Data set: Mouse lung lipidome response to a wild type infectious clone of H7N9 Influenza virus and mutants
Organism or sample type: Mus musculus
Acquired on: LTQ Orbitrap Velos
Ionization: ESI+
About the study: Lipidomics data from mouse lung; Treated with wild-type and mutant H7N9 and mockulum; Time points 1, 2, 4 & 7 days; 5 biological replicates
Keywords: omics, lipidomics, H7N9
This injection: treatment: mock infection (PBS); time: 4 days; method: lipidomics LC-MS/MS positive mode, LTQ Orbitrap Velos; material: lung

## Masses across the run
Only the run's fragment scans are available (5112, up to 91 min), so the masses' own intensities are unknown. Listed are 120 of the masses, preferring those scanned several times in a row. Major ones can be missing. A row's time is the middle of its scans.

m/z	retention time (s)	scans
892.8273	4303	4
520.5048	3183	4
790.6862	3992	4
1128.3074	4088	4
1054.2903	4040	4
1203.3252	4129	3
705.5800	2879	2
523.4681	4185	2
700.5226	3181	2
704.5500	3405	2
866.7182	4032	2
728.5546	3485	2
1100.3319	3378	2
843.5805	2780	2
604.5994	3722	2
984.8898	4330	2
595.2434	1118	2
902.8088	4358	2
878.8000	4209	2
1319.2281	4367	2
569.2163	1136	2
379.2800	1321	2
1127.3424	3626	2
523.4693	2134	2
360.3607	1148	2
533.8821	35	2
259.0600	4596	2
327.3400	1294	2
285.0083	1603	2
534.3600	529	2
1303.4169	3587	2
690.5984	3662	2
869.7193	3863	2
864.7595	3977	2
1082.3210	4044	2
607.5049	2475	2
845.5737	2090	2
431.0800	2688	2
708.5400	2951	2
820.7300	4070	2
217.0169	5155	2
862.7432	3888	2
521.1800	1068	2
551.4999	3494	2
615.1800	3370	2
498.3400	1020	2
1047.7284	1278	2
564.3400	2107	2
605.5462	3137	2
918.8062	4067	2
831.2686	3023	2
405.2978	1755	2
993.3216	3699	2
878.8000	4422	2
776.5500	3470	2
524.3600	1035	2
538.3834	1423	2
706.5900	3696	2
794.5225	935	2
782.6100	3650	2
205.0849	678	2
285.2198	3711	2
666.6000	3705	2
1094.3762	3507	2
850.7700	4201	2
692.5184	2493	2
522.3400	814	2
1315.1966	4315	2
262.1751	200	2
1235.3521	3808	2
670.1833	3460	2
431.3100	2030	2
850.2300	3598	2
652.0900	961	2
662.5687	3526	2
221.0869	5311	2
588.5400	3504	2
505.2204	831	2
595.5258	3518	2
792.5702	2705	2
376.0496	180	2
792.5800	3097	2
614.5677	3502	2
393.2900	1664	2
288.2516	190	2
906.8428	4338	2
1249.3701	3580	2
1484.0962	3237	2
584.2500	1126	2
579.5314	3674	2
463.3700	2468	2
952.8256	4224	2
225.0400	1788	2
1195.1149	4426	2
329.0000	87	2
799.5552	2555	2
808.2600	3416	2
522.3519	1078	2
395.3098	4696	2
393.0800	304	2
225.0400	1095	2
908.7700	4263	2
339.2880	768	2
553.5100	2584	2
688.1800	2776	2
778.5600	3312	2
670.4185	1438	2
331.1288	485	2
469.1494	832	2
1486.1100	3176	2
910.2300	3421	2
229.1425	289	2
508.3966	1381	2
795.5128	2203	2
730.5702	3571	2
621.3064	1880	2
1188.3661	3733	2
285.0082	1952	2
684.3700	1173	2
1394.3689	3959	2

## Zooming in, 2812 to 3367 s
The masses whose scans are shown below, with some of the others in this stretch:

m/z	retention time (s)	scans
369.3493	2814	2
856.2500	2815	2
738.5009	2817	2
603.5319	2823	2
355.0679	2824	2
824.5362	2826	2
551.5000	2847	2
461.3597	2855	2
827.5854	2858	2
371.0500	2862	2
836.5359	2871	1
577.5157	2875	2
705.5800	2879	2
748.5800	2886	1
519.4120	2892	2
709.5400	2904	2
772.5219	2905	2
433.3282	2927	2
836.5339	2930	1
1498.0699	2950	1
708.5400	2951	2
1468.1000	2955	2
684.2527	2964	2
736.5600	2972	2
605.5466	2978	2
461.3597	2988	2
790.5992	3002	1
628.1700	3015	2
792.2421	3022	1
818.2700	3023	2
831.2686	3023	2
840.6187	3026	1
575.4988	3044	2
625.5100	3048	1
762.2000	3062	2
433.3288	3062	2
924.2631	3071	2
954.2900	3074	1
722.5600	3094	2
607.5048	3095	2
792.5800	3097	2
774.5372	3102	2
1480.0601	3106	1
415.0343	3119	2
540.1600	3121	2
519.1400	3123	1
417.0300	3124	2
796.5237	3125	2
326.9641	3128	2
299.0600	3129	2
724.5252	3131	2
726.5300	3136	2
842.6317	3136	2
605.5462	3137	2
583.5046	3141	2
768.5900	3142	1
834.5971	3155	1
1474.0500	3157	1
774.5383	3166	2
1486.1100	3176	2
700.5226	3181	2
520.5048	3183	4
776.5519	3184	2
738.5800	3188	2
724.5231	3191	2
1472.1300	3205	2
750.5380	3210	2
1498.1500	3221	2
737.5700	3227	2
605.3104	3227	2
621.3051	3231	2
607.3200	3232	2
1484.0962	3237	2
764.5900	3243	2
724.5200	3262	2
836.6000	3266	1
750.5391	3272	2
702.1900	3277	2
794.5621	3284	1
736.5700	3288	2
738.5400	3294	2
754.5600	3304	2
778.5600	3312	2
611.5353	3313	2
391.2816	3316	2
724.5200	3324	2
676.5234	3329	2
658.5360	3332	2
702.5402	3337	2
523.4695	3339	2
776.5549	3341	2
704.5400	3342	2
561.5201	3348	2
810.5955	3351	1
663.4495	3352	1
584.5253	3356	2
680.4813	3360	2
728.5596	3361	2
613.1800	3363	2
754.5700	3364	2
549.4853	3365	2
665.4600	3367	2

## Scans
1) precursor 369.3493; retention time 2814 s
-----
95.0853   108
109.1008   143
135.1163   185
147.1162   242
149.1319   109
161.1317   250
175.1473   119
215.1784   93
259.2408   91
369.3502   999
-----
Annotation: Ion formula C27H45+; adduct and structure open. (p = 1.00). Class: Steroids and steroid derivatives.
Fragment ions:
95.0853 = C7H11+
109.1008 = C8H13+
135.1163 = C10H15+
147.1162 = C11H15+
149.1319 = C11H17+
161.1317 = C12H17+
175.1473 = C13H19+
215.1784 = C16H23+
259.2408 = C19H31+
369.3502 = C27H45+ (precursor)

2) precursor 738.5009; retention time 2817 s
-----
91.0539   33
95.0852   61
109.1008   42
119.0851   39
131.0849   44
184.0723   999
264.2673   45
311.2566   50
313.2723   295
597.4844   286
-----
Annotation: Ion formula C41H73NO8P+; adduct and structure open. (p = 1.00). Class: Glycerophospholipids.
Fragment ions:
95.0852 = C7H11+
109.1008 = C8H13+
131.0849 = C10H11+
184.0723 = C5H15NO4P+
264.2673 = C18H34N+
311.2566 = C19H35O3+
313.2723 = C19H37O3+
597.4844 = C39H65O4+

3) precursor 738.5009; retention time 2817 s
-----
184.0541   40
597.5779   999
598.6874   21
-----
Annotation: Ion formula C41H73NO8P+; adduct and structure open. A better scan would help confirm this. Much of the strong signal is not assigned to this ion.

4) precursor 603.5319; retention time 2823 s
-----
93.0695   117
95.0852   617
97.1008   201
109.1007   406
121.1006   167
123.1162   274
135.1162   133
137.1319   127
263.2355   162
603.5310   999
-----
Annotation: Ion C39H71O4+, likely [M+H-H2O]+ of C39H72O5; structure open. (p = 0.92). Class: Glycerolipids.
Fragment ions:
93.0695 = C7H9+
95.0852 = C7H11+
97.1008 = C7H13+
109.1007 = C8H13+
121.1006 = C9H13+
123.1162 = C9H15+
135.1162 = C10H15+
137.1319 = C10H17+
263.2355 = C18H31O+
603.5310 = C39H71O4+ (precursor)

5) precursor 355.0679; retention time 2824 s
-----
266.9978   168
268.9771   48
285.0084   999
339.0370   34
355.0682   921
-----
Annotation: Reads as siloxane background ion. (p = 0.95)

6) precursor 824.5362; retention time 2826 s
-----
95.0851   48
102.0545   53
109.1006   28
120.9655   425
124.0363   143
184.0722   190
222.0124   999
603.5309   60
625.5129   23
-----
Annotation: Ion C43H80NNaO10P+, likely [M+Na]+ of C43H80NO10P; structure open. (p = 0.96). Class: Glycerophospholipids.
Fragment ions:
95.0851 = C7H11+
102.0545 = C4H8NO2+
124.0363 = C4H7NNaO2+
222.0124 = C4H10NNaO6P+
Chance of each structure for C43H80NO10P [M+Na]+:
CCCCCCCCC=CCCCCCCCC(=O)OCC(COP(=O)(O)OCC(N)C(=O)OC)OC(=O)CCCCCCCC=CCCCCCCCC 0.25
CCCCCCCCC=CCCCCCCCC(=O)OCC(COP(=O)(O)OCCNCC(=O)O)OC(=O)CCCCCCCC=CCCCCCCCC (in silico) 0.05
none of these 0.70

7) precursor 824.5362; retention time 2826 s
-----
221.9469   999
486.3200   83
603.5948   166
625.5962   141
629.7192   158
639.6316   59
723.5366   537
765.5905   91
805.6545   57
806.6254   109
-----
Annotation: Ion formula C43H80NNaO10P+; adduct and structure open. A better scan would help confirm this. Much of the strong signal is not assigned to this ion.

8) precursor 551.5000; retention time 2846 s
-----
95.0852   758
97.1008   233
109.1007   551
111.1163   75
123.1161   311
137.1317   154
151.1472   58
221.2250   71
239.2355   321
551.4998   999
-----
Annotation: Ion formula C35H67O4+; adduct and structure open. (p = 1.00). Class: Glycerolipids.
Fragment ions:
95.0852 = C7H11+
97.1008 = C7H13+
109.1007 = C8H13+
111.1163 = C8H15+
123.1161 = C9H15+
137.1317 = C10H17+
151.1472 = C11H19+
221.2250 = C16H29+
239.2355 = C16H31O+
551.4998 = C35H67O4+ (precursor)

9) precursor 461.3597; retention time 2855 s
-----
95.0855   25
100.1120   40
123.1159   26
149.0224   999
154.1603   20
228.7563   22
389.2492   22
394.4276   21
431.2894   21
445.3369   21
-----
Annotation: Ion C29H49O4+, likely [M+H]+ of C29H48O4; structure open. (p = 0.89). Class: Benzene and substituted derivatives.
Fragment ions:
149.0224 = C8H5O3+
Chance of each structure for C29H48O4 [M+H]+:
1-O-decyl 2-O-undecyl benzene-1,2-dicarboxylate, CCCCCCCCCCCOC(=O)c1ccccc1C(=O)OCCCCCCCCCC 0.16
2-henicosoxycarbonylbenzoic acid, CCCCCCCCCCCCCCCCCCCCCOC(=O)c1ccccc1C(=O)O 0.10
2-O-heptan-2-yl 1-O-tetradecyl benzene-1,2-dicarboxylate, CCCCCCCCCCCCCCOC(=O)c1ccccc1C(=O)OC(C)CCCCC 0.03
none of these 0.71

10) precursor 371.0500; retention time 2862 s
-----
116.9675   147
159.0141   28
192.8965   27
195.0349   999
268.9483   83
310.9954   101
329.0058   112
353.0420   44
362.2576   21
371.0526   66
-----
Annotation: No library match. Tentative formulas, best first: C15H16FN2O4S2+, score 0.36.

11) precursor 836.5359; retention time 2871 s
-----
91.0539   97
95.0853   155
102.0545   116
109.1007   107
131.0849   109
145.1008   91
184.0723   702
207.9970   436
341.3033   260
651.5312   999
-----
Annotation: [M+H]+ of PS 40:6, C46H78NO10P. (p = 0.98).
Fragment ions:
91.0539 = C7H7+
95.0853 = C7H11+
102.0545 = C4H8NO2+
109.1007 = C8H13+
131.0849 = C10H11+
145.1008 = C11H13+
184.0723 = C5H15NO4P+
341.3033 = C21H41O3+

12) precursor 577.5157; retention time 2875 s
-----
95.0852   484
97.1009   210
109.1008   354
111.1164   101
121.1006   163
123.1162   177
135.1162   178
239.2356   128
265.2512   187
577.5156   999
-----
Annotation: Ion formula C37H69O4+; adduct and structure open. (p = 1.00). Class: Glycerolipids.
Fragment ions:
95.0852 = C7H11+
97.1009 = C7H13+
109.1008 = C8H13+
111.1164 = C8H15+
121.1006 = C9H13+
123.1162 = C9H15+
135.1162 = C10H15+
239.2356 = C16H31O+
265.2512 = C18H33O+
577.5156 = C37H69O4+ (precursor)

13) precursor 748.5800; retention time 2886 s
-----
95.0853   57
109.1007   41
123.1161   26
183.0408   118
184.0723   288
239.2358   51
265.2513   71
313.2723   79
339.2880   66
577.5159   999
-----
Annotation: A weak lead: PC 33:0, C41H83NO8P, [M]+. (p = 0.59).
Fragment ions:
95.0853 = C7H11+
109.1007 = C8H13+
183.0408 = C5H12O5P+
184.0723 = C5H15NO4P+
239.2358 = C16H31O+
265.2513 = C18H33O+
313.2723 = C19H37O3+
339.2880 = C21H39O3+
577.5159 = C37H69O4+

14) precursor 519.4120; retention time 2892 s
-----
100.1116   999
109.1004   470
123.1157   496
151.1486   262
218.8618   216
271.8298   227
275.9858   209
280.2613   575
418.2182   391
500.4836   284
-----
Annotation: Best ion formula, uncertain: C31H55N2O4+. (p = 0.62).
Fragment ions:
100.1116 = C6H14N+
109.1004 = C8H13+
123.1157 = C9H15+
280.2613 = C18H34NO+

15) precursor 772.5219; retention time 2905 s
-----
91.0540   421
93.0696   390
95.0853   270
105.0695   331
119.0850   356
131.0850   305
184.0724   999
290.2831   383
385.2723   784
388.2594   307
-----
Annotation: Ion formula C45H75NO7P+; adduct and structure open. (p = 0.99). Class: Glycerophospholipids.
Fragment ions:
91.0540 = C7H7+
93.0696 = C7H9+
95.0853 = C7H11+
105.0695 = C8H9+
119.0850 = C9H11+
131.0850 = C10H11+
184.0724 = C5H15NO4P+
290.2831 = C20H36N+
385.2723 = C25H37O3+
388.2594 = C20H39NO4P+

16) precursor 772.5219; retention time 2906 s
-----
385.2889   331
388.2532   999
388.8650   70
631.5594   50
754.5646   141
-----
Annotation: Ion formula C45H75NO7P+; adduct and structure open. A better scan would help confirm this.

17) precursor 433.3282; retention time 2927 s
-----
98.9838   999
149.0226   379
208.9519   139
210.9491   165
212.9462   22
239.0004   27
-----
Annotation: Best ion formula, uncertain: C27H45O4+. A better scan would help confirm this. Much of the strong signal is not assigned to this ion.

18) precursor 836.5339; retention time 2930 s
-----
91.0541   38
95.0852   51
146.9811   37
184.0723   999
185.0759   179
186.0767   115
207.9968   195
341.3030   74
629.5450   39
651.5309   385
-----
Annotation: Ion C46H79NO10P+, likely [M+H]+ of C46H78NO10P; structure open. (p = 0.98). Class: Glycerophospholipids.
Fragment ions:
95.0852 = C7H11+
184.0723 = C5H15NO4P+
341.3030 = C21H41O3+

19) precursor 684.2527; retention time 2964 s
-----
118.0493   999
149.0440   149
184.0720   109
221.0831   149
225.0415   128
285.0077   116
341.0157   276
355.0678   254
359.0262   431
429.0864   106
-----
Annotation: Reads as siloxane background ion. (p = 0.95)

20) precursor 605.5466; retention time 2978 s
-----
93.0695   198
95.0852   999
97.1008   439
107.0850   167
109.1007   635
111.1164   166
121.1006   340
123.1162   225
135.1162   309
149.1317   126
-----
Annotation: Ion C39H73O4+, likely [M+H-H2O]+ of C39H74O5; structure open. (p = 0.94). Class: Glycerolipids.
Fragment ions:
93.0695 = C7H9+
95.0852 = C7H11+
97.1008 = C7H13+
107.0850 = C8H11+
109.1007 = C8H13+
111.1164 = C8H15+
121.1006 = C9H13+
123.1162 = C9H15+
135.1162 = C10H15+
149.1317 = C11H17+

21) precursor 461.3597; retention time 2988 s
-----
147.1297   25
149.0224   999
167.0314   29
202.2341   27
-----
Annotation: Best ion formula, uncertain: C29H49O4+. (p = 0.90). Class: Benzene and substituted derivatives.
Fragment ions:
149.0224 = C8H5O3+

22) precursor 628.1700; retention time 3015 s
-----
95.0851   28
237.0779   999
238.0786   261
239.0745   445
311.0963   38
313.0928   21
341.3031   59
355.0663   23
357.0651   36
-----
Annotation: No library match. No confident formula.

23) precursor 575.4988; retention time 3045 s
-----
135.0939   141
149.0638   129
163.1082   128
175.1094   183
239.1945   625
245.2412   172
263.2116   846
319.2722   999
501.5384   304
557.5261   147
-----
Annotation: Ion formula C37H67O4+; adduct and structure open. A better scan would help confirm this. Much of the strong signal is not assigned to this ion.

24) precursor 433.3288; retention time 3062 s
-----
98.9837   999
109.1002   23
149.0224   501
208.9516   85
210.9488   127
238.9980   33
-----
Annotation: Best ion formula, uncertain: C27H45O4+. Much of the strong signal is not assigned to this ion.

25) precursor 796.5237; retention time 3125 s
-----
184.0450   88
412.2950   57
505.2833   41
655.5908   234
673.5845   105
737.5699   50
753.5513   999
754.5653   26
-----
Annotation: Ion formula C45H76NNaO7P+; adduct and structure open. A better scan would help confirm this.

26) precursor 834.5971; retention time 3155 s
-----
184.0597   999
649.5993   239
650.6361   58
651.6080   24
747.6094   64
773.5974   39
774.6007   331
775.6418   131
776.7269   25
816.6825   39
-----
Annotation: A weak lead: PC 40:6, C48H84NO8P, [M+H]+. (p = 0.54).
Fragment ions:
184.0597 = C8H10NO4+

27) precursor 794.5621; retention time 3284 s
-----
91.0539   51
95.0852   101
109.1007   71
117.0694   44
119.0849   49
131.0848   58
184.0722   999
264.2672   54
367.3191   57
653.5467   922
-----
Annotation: Ion formula C45H81NO8P+; adduct and structure open. (p = 1.00). Class: Glycerophospholipids.
Fragment ions:
91.0539 = C7H7+
95.0852 = C7H11+
109.1007 = C8H13+
117.0694 = C9H9+
119.0849 = C9H11+
131.0848 = C10H11+
184.0722 = C5H15NO4P+
264.2672 = C18H34N+
367.3191 = C23H43O3+
653.5467 = C43H73O4+

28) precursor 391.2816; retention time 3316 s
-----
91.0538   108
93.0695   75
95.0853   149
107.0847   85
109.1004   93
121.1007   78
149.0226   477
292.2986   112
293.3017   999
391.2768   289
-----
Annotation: Best ion formula, uncertain: C24H39O4+. This spectrum alone may not be enough to confirm it.

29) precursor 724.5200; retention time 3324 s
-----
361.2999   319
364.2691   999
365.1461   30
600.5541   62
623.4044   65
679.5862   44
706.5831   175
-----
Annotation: Best ion formula, uncertain: C41H75NO7P+.

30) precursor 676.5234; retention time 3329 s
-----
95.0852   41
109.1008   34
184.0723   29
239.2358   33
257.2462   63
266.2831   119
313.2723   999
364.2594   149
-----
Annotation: Ion C37H75NO7P+, likely [M+H]+ of C37H74NO7P; structure open. (p = 0.98). Class: Glycerophospholipids.
Fragment ions:
95.0852 = C7H11+
257.2462 = C16H33O2+
266.2831 = C18H36N+
313.2723 = C19H37O3+
364.2594 = C18H39NO4P+

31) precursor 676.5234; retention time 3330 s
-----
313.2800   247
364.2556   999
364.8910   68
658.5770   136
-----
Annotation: Best ion formula, uncertain: C37H75NO7P+. A better scan would help confirm this.

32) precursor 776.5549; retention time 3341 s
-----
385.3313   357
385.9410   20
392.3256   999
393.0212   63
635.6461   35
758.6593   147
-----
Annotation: Ion formula C45H79NO7P+; adduct and structure open. (p = 0.98). Class: Glycerophospholipids. A better scan would help confirm this.
Fragment ions:
385.3313 = C23H45O4+
392.3256 = C21H47NO3P+

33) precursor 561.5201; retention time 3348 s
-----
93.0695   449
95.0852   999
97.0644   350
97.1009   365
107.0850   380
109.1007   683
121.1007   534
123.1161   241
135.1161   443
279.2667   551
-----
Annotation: Ion C37H69O3+, likely [M+H]+ of C37H68O3; structure open. (p = 0.80).
Fragment ions:
93.0695 = C7H9+
95.0852 = C7H11+
97.0644 = C6H9O+
97.1009 = C7H13+
107.0850 = C8H11+
109.1007 = C8H13+
121.1007 = C9H13+
123.1161 = C9H15+
135.1161 = C10H15+
279.2667 = C19H35O+

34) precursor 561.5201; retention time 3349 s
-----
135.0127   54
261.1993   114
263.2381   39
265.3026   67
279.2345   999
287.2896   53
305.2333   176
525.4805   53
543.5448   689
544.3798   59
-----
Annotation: Best ion formula, uncertain: C37H69O3+. A better scan would help confirm this.

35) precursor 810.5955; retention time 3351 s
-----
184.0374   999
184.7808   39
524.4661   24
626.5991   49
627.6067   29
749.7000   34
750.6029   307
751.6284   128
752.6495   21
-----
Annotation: Ion formula C46H85NO8P+; adduct and structure open. A better scan would help confirm this.

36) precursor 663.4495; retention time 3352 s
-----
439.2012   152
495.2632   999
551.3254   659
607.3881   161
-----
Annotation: [M+H]+ of C42H63O4P, probably Tris(2,4-di-tert-butylphenyl)phosphate, CC(C)(C)c1ccc(OP(=O)(Oc2ccc(C(C)(C)C)cc2C(C)(C)C)Oc2ccc(C(C)(C)C)cc2C(C)(C)C)c(C(C)(C)C)c1. (p = 0.80). Class: Organic phosphoric acids and derivatives.
Fragment ions:
439.2012 = C26H32O4P+
495.2632 = C30H40O4P+
551.3254 = C34H48O4P+
607.3881 = C38H56O4P+
Chance of each structure for C42H63O4P [M+H]+:
Tris(2,4-di-tert-butylphenyl)phosphate, CC(C)(C)c1ccc(OP(=O)(Oc2ccc(C(C)(C)C)cc2C(C)(C)C)Oc2ccc(C(C)(C)C)cc2C(C)(C)C)c(C(C)(C)C)c1 0.80
tris(3,5-ditert-butylphenyl) phosphate, CC(C)(C)c1cc(OP(=O)(Oc2cc(C(C)(C)C)cc(C(C)(C)C)c2)Oc2cc(C(C)(C)C)cc(C(C)(C)C)c2)cc(C(C)(C)C)c1 0.04
none of these 0.16

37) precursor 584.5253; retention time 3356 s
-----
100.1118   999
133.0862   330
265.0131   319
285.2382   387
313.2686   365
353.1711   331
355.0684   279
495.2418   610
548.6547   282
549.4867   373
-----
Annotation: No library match. No confident formula. Small ions: 133.0862 C6H13O3+, 100.1118 C6H14N+. Commonly read as 133.0862 (polyethylene glycol unit), though other structures fit.

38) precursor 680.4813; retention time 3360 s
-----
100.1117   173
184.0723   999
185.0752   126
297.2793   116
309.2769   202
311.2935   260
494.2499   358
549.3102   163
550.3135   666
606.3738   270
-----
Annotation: Ion C35H71NO9P+, likely [M+H]+ of C35H70NO9P; structure open.

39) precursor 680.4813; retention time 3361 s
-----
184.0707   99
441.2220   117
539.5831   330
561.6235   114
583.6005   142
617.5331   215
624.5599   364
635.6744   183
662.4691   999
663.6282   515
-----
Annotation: Best ion formula, uncertain: C35H71NO9P+. A better scan would help confirm this. Much of the strong signal is not assigned to this ion.

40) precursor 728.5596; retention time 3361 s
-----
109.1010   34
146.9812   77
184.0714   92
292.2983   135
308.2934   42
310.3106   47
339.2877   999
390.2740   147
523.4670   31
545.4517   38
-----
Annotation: Best ion formula, uncertain: C41H79NO7P+. (p = 0.64). Class: Glycerophospholipids.
Fragment ions:
292.2983 = C20H38N+
308.2934 = C20H38NO+
310.3106 = C20H40NO+
339.2877 = C21H39O3+
390.2740 = C20H41NO4P+

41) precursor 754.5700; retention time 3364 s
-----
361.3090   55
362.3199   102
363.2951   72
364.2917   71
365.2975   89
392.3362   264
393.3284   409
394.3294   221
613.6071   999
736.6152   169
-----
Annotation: Best ion formula, uncertain: C43H81NO7P+.

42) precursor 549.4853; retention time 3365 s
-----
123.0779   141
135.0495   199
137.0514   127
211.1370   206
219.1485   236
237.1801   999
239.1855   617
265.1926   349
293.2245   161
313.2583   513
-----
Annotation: Ion formula C35H65O4+; adduct and structure open. A better scan would help confirm this.

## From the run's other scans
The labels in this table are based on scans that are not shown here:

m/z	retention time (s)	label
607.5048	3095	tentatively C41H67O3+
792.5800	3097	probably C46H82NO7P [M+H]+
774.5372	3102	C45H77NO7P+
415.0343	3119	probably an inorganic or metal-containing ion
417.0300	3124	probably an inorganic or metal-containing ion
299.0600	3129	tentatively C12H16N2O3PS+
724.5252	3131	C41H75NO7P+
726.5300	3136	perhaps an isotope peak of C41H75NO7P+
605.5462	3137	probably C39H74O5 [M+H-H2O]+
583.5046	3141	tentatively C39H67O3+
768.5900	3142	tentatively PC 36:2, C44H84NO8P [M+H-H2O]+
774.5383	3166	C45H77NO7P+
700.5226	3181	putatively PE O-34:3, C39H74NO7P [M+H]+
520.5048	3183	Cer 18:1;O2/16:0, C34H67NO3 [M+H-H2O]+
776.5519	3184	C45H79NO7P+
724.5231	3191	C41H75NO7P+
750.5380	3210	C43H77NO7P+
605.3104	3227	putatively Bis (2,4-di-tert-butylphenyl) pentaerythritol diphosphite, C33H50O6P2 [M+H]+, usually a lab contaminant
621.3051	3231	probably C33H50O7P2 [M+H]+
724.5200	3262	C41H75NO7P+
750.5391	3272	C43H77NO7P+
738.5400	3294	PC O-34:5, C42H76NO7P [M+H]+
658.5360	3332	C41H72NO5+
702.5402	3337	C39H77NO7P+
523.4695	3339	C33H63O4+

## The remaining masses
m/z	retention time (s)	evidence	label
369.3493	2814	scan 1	C27H45+
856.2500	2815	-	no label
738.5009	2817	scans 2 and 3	C41H73NO8P+
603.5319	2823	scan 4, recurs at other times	probably C39H72O5 [M+H-H2O]+ (perhaps background, or a peak's tail)
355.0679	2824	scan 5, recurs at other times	probably a siloxane background ion (perhaps background, or a peak's tail)
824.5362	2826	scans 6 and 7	probably C43H80NO10P [M+Na]+
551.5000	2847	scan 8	C35H67O4+
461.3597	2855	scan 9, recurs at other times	probably C29H48O4 [M+H]+ (perhaps background, or a peak's tail)
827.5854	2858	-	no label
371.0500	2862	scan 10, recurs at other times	no label (perhaps background, or a peak's tail)
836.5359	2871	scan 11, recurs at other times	PS 40:6, C46H78NO10P [M+H]+ (perhaps background, or a peak's tail)
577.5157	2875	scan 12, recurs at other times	C37H69O4+ (perhaps background, or a peak's tail)
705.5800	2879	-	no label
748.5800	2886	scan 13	tentatively PC 33:0, C41H83NO8P [M]+
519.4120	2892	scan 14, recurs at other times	tentatively C31H55N2O4+ (perhaps background, or a peak's tail)
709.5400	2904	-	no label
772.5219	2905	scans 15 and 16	C45H75NO7P+
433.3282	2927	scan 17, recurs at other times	tentatively C27H45O4+ (the spectrum may be mixed) (perhaps background, or a peak's tail)
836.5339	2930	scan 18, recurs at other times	probably C46H78NO10P [M+H]+ (perhaps background, or a peak's tail)
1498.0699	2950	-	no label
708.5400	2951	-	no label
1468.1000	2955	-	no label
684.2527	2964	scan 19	probably a siloxane background ion
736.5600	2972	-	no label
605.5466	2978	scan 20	probably C39H74O5 [M+H-H2O]+
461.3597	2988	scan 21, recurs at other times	tentatively C29H49O4+ (perhaps background, or a peak's tail)
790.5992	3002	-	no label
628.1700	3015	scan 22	no label
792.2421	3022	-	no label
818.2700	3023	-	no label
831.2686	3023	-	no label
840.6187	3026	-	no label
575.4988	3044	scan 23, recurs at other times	probably C37H67O4+ (the spectrum may be mixed) (perhaps background, or a peak's tail)
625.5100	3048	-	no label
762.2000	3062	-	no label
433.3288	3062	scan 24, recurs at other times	tentatively C27H45O4+ (the spectrum may be mixed) (perhaps background, or a peak's tail)
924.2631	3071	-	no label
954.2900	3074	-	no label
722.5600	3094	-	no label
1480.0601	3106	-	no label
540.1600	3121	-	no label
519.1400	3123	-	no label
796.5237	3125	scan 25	probably C45H76NNaO7P+
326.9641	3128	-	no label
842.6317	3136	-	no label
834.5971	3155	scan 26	tentatively PC 40:6, C48H84NO8P [M+H]+
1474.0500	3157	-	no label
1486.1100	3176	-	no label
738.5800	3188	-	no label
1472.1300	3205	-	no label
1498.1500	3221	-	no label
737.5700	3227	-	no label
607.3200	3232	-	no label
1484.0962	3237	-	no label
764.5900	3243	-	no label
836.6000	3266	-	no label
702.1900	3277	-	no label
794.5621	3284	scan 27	C45H81NO8P+
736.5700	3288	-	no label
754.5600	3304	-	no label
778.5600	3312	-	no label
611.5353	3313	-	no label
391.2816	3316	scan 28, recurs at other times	tentatively C24H39O4+ (perhaps background, or a peak's tail)
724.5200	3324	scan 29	tentatively C41H75NO7P+
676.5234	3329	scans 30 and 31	probably C37H74NO7P [M+H]+
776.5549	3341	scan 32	probably C45H79NO7P+
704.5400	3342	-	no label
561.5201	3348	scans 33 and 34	probably C37H68O3 [M+H]+
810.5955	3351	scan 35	probably C46H85NO8P+
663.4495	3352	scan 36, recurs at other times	likely Tris(2,4-di-tert-butylphenyl)phosphate, C42H63O4P [M+H]+, usually a lab contaminant (perhaps background, or a peak's tail)
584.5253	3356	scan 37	no label
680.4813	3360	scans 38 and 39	probably C35H70NO9P [M+H]+
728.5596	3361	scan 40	tentatively C41H79NO7P+
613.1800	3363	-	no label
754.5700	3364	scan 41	tentatively C43H81NO7P+
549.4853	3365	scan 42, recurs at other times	probably C35H65O4+ (perhaps background, or a peak's tail)
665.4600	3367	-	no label